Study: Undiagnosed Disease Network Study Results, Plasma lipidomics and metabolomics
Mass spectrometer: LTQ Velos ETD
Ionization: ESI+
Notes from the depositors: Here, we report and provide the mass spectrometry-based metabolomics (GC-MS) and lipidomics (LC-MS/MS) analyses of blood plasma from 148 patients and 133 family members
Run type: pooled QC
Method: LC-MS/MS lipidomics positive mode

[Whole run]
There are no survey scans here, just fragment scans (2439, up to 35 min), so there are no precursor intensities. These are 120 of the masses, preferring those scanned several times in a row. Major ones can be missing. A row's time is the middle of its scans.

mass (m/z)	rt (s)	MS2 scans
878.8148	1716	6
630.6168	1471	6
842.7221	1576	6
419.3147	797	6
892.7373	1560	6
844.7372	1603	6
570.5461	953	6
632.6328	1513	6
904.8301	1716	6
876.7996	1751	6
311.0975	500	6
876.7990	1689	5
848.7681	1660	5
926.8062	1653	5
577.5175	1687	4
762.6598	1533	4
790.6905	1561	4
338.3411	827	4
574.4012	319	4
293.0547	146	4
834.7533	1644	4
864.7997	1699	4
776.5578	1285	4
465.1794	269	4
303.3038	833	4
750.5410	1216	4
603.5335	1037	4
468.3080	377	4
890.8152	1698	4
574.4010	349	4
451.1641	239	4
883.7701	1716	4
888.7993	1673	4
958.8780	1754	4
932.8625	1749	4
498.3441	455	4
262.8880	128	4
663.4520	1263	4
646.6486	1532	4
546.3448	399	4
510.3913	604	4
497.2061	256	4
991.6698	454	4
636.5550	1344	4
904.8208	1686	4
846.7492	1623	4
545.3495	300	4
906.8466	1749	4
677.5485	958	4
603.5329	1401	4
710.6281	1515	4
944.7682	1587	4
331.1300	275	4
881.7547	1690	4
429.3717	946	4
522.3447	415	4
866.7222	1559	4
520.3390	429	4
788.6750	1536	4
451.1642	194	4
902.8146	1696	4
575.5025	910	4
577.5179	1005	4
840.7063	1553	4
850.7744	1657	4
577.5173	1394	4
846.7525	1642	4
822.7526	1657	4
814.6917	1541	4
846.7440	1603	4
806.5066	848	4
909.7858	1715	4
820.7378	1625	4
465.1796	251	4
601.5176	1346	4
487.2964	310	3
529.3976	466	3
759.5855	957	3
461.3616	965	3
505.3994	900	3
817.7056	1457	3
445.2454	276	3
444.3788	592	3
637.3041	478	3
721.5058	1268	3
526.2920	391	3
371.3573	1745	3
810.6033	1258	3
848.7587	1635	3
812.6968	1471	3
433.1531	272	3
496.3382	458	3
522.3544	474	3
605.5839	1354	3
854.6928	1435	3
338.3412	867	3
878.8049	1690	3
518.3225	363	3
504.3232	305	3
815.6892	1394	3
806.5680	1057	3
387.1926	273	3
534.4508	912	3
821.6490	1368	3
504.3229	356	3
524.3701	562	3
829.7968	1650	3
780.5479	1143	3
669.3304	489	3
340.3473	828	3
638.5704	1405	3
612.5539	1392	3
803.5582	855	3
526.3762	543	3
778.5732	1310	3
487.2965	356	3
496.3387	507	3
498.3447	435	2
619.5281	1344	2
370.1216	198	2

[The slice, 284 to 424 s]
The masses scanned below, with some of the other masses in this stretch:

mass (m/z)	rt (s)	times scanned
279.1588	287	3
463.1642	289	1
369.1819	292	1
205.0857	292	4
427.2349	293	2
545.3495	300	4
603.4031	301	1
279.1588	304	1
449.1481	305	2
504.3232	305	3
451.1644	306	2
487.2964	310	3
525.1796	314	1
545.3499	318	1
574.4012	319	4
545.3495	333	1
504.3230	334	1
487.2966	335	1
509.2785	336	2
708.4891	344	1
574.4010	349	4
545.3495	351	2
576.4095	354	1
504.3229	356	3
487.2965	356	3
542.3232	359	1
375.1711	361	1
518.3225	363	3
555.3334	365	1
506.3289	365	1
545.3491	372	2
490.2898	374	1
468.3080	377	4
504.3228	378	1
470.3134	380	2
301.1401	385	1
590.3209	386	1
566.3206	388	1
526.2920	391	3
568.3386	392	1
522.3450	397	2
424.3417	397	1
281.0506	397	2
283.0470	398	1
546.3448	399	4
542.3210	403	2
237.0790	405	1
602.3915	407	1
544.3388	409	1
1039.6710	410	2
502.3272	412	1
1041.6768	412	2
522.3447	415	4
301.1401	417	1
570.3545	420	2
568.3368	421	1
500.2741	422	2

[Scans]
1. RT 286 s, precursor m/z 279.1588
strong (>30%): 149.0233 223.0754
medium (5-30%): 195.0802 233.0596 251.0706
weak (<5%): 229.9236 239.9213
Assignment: C16H23O4+; most likely C16H22O4 as [M+H]+. No structure assigned. Confidence 0.86.
Peak formulas, by exact mass:
- 195.0802 = C14H11O+
- 149.0233 = C8H5O3+
Candidates for C16H22O4 [M+H]+, with the chance of each:
- Dibutyl phthalate, CCCCOC(=O)c1ccccc1C(=O)OCCCC 0.14
- Diisobutyl phthalate, CC(C)COC(=O)c1ccccc1C(=O)OCC(C)C 0.07
- MEHP, CCCCC(CC)COC(=O)c1ccccc1C(=O)O 0.05
- Octyl hydrogen phthalate, CCCCCCCCOC(=O)c1ccccc1C(=O)O 0.04
- not listed 0.70

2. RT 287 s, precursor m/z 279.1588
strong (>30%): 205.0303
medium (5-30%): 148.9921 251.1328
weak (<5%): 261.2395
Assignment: Ion formula C16H23O4+; adduct and structure open. A better scan would help confirm this. Much of the strong signal is not assigned to this ion.

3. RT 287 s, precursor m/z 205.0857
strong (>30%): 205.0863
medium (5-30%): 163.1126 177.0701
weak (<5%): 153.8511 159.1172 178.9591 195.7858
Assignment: Ion formula C12H13O3+; adduct and structure open. A better scan would help confirm this.

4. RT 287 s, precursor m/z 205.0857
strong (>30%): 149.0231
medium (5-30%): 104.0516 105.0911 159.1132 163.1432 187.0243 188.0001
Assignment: C12H13O3+; most likely C12H12O3 as [M+H]+. No structure assigned. Confidence 0.70.
Peak formulas, by exact mass:
- 149.0231 = C8H5O3+ (C4H8 lost)
Candidates for C12H14O4 [M+H-H2O]+, with the chance of each:
- Monobutyl phthalate, CCCCOC(=O)c1ccccc1C(=O)O 0.11
- not listed 0.89

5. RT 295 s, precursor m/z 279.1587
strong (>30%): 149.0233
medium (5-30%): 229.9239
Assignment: Tentatively Dibutyl phthalate, CCCCOC(=O)c1ccccc1C(=O)OCCCC or a related isomer (C16H22O4, [M+H]+). Confidence 0.51.
Peak formulas, by exact mass:
- 149.0233 = C8H5O3+

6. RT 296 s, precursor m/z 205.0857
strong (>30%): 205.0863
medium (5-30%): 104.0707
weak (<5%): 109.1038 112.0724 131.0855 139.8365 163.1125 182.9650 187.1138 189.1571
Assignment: Best ion formula, uncertain: C12H13O3+. A better scan would help confirm this.

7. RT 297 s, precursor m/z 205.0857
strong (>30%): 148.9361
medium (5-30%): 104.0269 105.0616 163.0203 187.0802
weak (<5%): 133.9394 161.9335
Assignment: Best ion formula, uncertain: C12H13O3+. A better scan would help confirm this. Much of the strong signal is not assigned to this ion.

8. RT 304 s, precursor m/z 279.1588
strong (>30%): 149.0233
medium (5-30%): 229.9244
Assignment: C16H23O4+; most likely C16H22O4 as [M+H]+. No structure assigned. Confidence 0.92. Likely class: Benzene and substituted derivatives.
Peak formulas, by exact mass:
- 149.0233 = C8H5O3+

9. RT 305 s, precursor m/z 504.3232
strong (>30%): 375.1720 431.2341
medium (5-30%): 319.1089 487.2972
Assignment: Best ion formula, uncertain: C29H47NO4P+. Confidence 0.59.
Peak formulas, by exact mass:
- 487.2972 = C29H44O4P+ (NH3 lost)
- 431.2341 = C25H36O4P+ (C4H11N lost)
- 375.1720 = C21H28O4P+
- 319.1089 = C17H20O4P+
Candidates for C29H43O4P [M+NH4]+, with the chance of each:
- CC(C)(C)c1cc2c(c(C(C)(C)C)c1)OP(=O)(O)Oc1c(cc(C(C)(C)C)cc1C(C)(C)C)C2 0.47
- not listed 0.53

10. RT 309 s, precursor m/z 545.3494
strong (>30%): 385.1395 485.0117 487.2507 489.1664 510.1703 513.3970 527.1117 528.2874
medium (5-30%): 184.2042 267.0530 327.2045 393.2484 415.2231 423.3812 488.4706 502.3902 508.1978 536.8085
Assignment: Best ion formula, uncertain: C31H50N2O4P+. This ion alone may not settle the call. Much of the strong signal is not assigned to this ion.

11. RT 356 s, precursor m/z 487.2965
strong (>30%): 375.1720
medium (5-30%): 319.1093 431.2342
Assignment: Tentatively CC(C)(C)c1cc2c(c(C(C)(C)C)c1)OP(=O)(O)Oc1c(cc(C(C)(C)C)cc1C(C)(C)C)C2 (C29H43O4P, [M+H]+). Confidence 0.54. Likely class: Organic phosphoric acids and derivatives.
Peak formulas, by exact mass:
- 431.2342 = C25H36O4P+ (C4H8 lost)
- 375.1720 = C21H28O4P+
- 319.1093 = C17H20O4P+
Candidates for C29H43O4P [M+H]+, with the chance of each:
- CC(C)(C)c1cc2c(c(C(C)(C)C)c1)OP(=O)(O)Oc1c(cc(C(C)(C)C)cc1C(C)(C)C)C2 0.54
- CC(C)(C)c1ccc2c(C(C)(C)C)c1Cc1c(C(C)(C)C)ccc(c1C(C)(C)C)OP(=O)(O)O2 0.04
- COP1(=O)Oc2c(cc(C(C)(C)C)cc2C(C)(C)C)-c2cc(C(C)(C)C)cc(C(C)(C)C)c2O1 0.04
- CC(C)(C)c1cc2c(c(C(C)(C)C)c1)Cc1c(cc(C(C)(C)C)cc1C(C)(C)C)OP(=O)(O)O2 0.04
- not listed 0.34

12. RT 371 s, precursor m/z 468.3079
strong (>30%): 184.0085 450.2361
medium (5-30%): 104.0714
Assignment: Best ion formula, uncertain: C22H47NO7P+. A better scan would help confirm this. Much of the strong signal is not assigned to this ion.

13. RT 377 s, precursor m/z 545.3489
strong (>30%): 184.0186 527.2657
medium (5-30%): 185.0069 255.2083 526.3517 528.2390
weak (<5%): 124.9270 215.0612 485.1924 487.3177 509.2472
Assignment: Best ion formula, uncertain: C31H50N2O4P+. This ion alone may not settle the call. Much of the strong signal is not assigned to this ion.

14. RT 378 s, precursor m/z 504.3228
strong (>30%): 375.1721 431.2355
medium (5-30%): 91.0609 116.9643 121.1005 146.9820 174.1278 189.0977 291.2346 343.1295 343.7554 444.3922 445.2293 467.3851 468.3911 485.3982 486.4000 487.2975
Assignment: Tentatively CC(C)(C)c1cc2c(c(C(C)(C)C)c1)OP(=O)(O)Oc1c(cc(C(C)(C)C)cc1C(C)(C)C)C2 (C29H43O4P, [M+NH4]+). Confidence 0.57.
Peak formulas, by exact mass:
- 487.2975 = C29H44O4P+ (NH3 lost)
- 431.2355 = C25H36O4P+ (C4H11N lost)
- 375.1721 = C21H28O4P+
- 174.1278 = C12H16N+
- 121.1005 = C9H13+
Candidates for C29H43O4P [M+NH4]+, with the chance of each:
- CC(C)(C)c1cc2c(c(C(C)(C)C)c1)OP(=O)(O)Oc1c(cc(C(C)(C)C)cc1C(C)(C)C)C2 0.57
- not listed 0.43

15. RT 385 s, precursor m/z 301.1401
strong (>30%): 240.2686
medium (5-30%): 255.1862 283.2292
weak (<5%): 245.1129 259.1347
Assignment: Ion formula C16H22NaO4+; adduct and structure open. This ion alone may not settle the call. Much of the strong signal is not assigned to this ion.

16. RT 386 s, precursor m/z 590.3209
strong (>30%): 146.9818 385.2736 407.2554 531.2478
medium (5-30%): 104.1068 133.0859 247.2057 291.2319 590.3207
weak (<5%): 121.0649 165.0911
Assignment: Probably LPC 22:6, C30H50NO7P, as [M+Na]+. Confidence 0.76.
Peak formulas, by exact mass:
- 590.3207 = precursor
- 531.2478 = C27H41NaO7P+ (C3H9N lost)
- 385.2736 = C25H37O3+
- 291.2319 = C19H31O2+
- 247.2057 = C17H27O+
- 146.9818 = C2H5NaO4P+
- 104.1068 = C5H14NO+

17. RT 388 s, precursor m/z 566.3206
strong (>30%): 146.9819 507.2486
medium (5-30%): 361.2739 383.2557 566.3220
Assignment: Probably LPC 20:4, C28H50NO7P, as [M+Na]+. Confidence 0.85.
Peak formulas, by exact mass:
- 566.3220 = precursor
- 507.2486 = C25H41NaO7P+ (C3H9N lost)
- 361.2739 = C23H37O3+
- 146.9819 = C2H5NaO4P+

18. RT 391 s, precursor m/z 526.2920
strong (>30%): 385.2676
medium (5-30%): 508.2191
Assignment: Ion formula C27H45NO7P+; adduct and structure open. A better scan would help confirm this.

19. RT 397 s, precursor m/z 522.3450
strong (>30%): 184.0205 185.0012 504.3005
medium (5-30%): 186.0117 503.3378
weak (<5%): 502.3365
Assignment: Best ion formula, uncertain: C26H51NO7P+. What was isolated is the M+2 isotope of that ion.

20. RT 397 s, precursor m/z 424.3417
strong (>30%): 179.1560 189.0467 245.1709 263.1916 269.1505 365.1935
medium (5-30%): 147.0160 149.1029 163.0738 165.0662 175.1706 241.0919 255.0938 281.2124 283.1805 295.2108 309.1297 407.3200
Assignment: Best ion formula, uncertain: C25H46NO4+. Much of the strong signal is not assigned to this ion.

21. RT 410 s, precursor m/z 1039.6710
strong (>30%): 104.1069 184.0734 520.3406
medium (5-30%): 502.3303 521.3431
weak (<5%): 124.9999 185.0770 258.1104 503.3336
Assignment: Best ion formula, uncertain: C52H101N2O14P2+. Confidence 0.84. Likely class: Glycerophospholipids.
Peak formulas, by exact mass:
- 184.0734 = C5H15NO4P+
- 104.1069 = C5H14NO+

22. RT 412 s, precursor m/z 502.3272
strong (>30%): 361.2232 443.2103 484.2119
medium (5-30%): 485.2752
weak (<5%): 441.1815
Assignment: Best ion formula, uncertain: C26H49NO6P+. A better scan would help confirm this. Much of the strong signal is not assigned to this ion.

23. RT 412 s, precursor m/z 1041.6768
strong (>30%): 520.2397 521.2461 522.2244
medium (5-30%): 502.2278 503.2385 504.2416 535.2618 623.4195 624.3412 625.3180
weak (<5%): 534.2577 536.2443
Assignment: Best ion formula, uncertain: C52H101N2O14P2+. What was isolated is the M+2 isotope of that ion.

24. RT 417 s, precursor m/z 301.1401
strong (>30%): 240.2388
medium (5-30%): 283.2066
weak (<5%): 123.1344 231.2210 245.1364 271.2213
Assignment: Ion formula C16H22NaO4+; adduct and structure open. This ion alone may not settle the call.

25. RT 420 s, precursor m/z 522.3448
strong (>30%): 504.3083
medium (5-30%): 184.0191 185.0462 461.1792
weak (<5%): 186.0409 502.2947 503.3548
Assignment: A weak lead: LPC 18:2, C26H50NO7P, [M+H]+. What was isolated is the M+2 isotope of that ion. Confidence 0.53.

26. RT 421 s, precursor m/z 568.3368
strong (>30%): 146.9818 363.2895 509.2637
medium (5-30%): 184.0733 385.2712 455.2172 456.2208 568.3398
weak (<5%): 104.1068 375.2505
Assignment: Probably LPC 20:3, C28H52NO7P, as [M+Na]+. A better scan would help confirm this. Confidence 0.87.
Peak formulas, by exact mass:
- 568.3398 = precursor
- 509.2637 = C25H43NaO7P+ (C3H9N lost)
- 455.2172 = C21H37NaO7P+
- 363.2895 = C23H39O3+
- 146.9818 = C2H5NaO4P+
- 104.1068 = C5H14NO+

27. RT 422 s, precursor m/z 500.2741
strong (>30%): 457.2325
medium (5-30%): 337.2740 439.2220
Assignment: A weak lead: LPE 18:2, C23H44NO7P, [M+Na]+. Confidence 0.53.
Peak formulas, by exact mass:
- 457.2325 = C21H39NaO7P+ (C2H5N lost)
- 439.2220 = C21H37NaO6P+ (C2H7NO lost)
- 337.2740 = C21H37O3+

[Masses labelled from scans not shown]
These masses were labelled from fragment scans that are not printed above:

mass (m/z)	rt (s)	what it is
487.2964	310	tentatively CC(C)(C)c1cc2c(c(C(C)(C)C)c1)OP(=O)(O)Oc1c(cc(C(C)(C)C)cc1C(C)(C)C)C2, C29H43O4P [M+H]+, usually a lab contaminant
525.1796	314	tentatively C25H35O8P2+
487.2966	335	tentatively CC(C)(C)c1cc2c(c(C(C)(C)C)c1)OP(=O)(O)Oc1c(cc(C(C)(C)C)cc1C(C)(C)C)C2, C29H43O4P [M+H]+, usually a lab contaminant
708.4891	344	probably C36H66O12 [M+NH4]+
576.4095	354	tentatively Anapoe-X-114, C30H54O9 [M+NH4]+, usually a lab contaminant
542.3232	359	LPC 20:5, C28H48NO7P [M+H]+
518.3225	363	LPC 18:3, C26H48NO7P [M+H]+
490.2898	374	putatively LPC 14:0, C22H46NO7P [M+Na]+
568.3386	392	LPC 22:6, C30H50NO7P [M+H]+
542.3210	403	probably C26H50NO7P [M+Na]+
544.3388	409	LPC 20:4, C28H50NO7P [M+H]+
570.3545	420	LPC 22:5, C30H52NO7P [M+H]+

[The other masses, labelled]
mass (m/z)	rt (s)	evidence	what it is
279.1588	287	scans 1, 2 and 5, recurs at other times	tentatively Dibutyl phthalate or an isomer, C16H22O4 [M+H]+, usually a lab contaminant (perhaps background, or a peak's tail)
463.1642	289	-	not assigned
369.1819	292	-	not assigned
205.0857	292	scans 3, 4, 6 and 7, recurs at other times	probably C12H12O3 [M+H]+ (perhaps background, or a peak's tail)
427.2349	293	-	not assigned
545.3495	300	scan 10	tentatively C31H50N2O4P+ (the spectrum may be mixed)
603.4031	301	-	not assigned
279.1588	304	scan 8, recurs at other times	probably C16H22O4 [M+H]+ (perhaps background, or a peak's tail)
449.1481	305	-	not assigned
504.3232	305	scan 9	tentatively C29H47NO4P+
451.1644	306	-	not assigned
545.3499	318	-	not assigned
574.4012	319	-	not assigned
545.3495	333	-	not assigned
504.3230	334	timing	probably [M+NH4]+ of the molecule that gives 487.2966 (C29H43O4P), usually a lab contaminant
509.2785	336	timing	probably [M+Na]+ of the molecule that gives 487.2966 (C29H43O4P), usually a lab contaminant
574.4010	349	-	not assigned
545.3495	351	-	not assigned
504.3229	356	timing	probably [M+NH4]+ of the molecule that gives 487.2965 (C29H43O4P), usually a lab contaminant
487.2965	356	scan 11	tentatively CC(C)(C)c1cc2c(c(C(C)(C)C)c1)OP(=O)(O)Oc1c(cc(C(C)(C)C)cc1C(C)(C)C)C2, C29H43O4P [M+H]+, usually a lab contaminant
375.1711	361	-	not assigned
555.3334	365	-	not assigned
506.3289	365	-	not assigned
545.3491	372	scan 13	tentatively C31H50N2O4P+ (the spectrum may be mixed)
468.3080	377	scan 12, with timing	probably [M+H]+ of the molecule that gives 490.2898 (putatively LPC 14:0)
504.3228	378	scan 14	tentatively CC(C)(C)c1cc2c(c(C(C)(C)C)c1)OP(=O)(O)Oc1c(cc(C(C)(C)C)cc1C(C)(C)C)C2, C29H43O4P [M+NH4]+, usually a lab contaminant
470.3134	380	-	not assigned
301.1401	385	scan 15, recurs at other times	probably C16H22NaO4+ (the spectrum may be mixed) (perhaps background, or a peak's tail)
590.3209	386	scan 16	likely LPC 22:6, C30H50NO7P [M+Na]+
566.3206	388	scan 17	likely LPC 20:4, C28H50NO7P [M+Na]+
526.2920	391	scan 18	probably C27H45NO7P+
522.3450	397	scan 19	perhaps an isotope peak of C26H51NO7P+
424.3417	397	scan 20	tentatively C25H46NO4+ (the spectrum may be mixed)
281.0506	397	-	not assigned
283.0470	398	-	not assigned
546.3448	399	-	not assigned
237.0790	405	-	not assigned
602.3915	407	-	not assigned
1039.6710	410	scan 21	tentatively C52H101N2O14P2+
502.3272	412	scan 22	tentatively C26H49NO6P+ (the spectrum may be mixed)
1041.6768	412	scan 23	perhaps an isotope peak of C52H101N2O14P2+
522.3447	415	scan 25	perhaps an isotope peak of C26H51NO7P+
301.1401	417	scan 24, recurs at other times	probably C16H22NaO4+ (perhaps background, or a peak's tail)
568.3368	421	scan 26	likely LPC 20:3, C28H52NO7P [M+Na]+
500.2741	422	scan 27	tentatively LPE 18:2, C23H44NO7P [M+Na]+

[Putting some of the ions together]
- At 335 s, 3 masses probably come from one molecule, tentatively CC(C)(C)c1cc2c(c(C(C)(C)C)c1)OP(=O)(O)Oc1c(cc(C(C)(C)C)cc1C(C)(C)C)C2 (C29H43O4P), usually a lab contaminant: 487.2966 [M+H]+, 509.2785 [M+Na]+ and 504.3230 [M+NH4]+.
- At 356 s, 2 masses probably come from one molecule, tentatively CC(C)(C)c1cc2c(c(C(C)(C)C)c1)OP(=O)(O)Oc1c(cc(C(C)(C)C)cc1C(C)(C)C)C2 (C29H43O4P), usually a lab contaminant: 487.2965 [M+H]+ and 504.3229 [M+NH4]+.
- At 374 s, 2 masses probably come from one molecule, putatively LPC 14:0 (C22H46NO7P): 490.2898 [M+Na]+ and 468.3080 [M+H]+.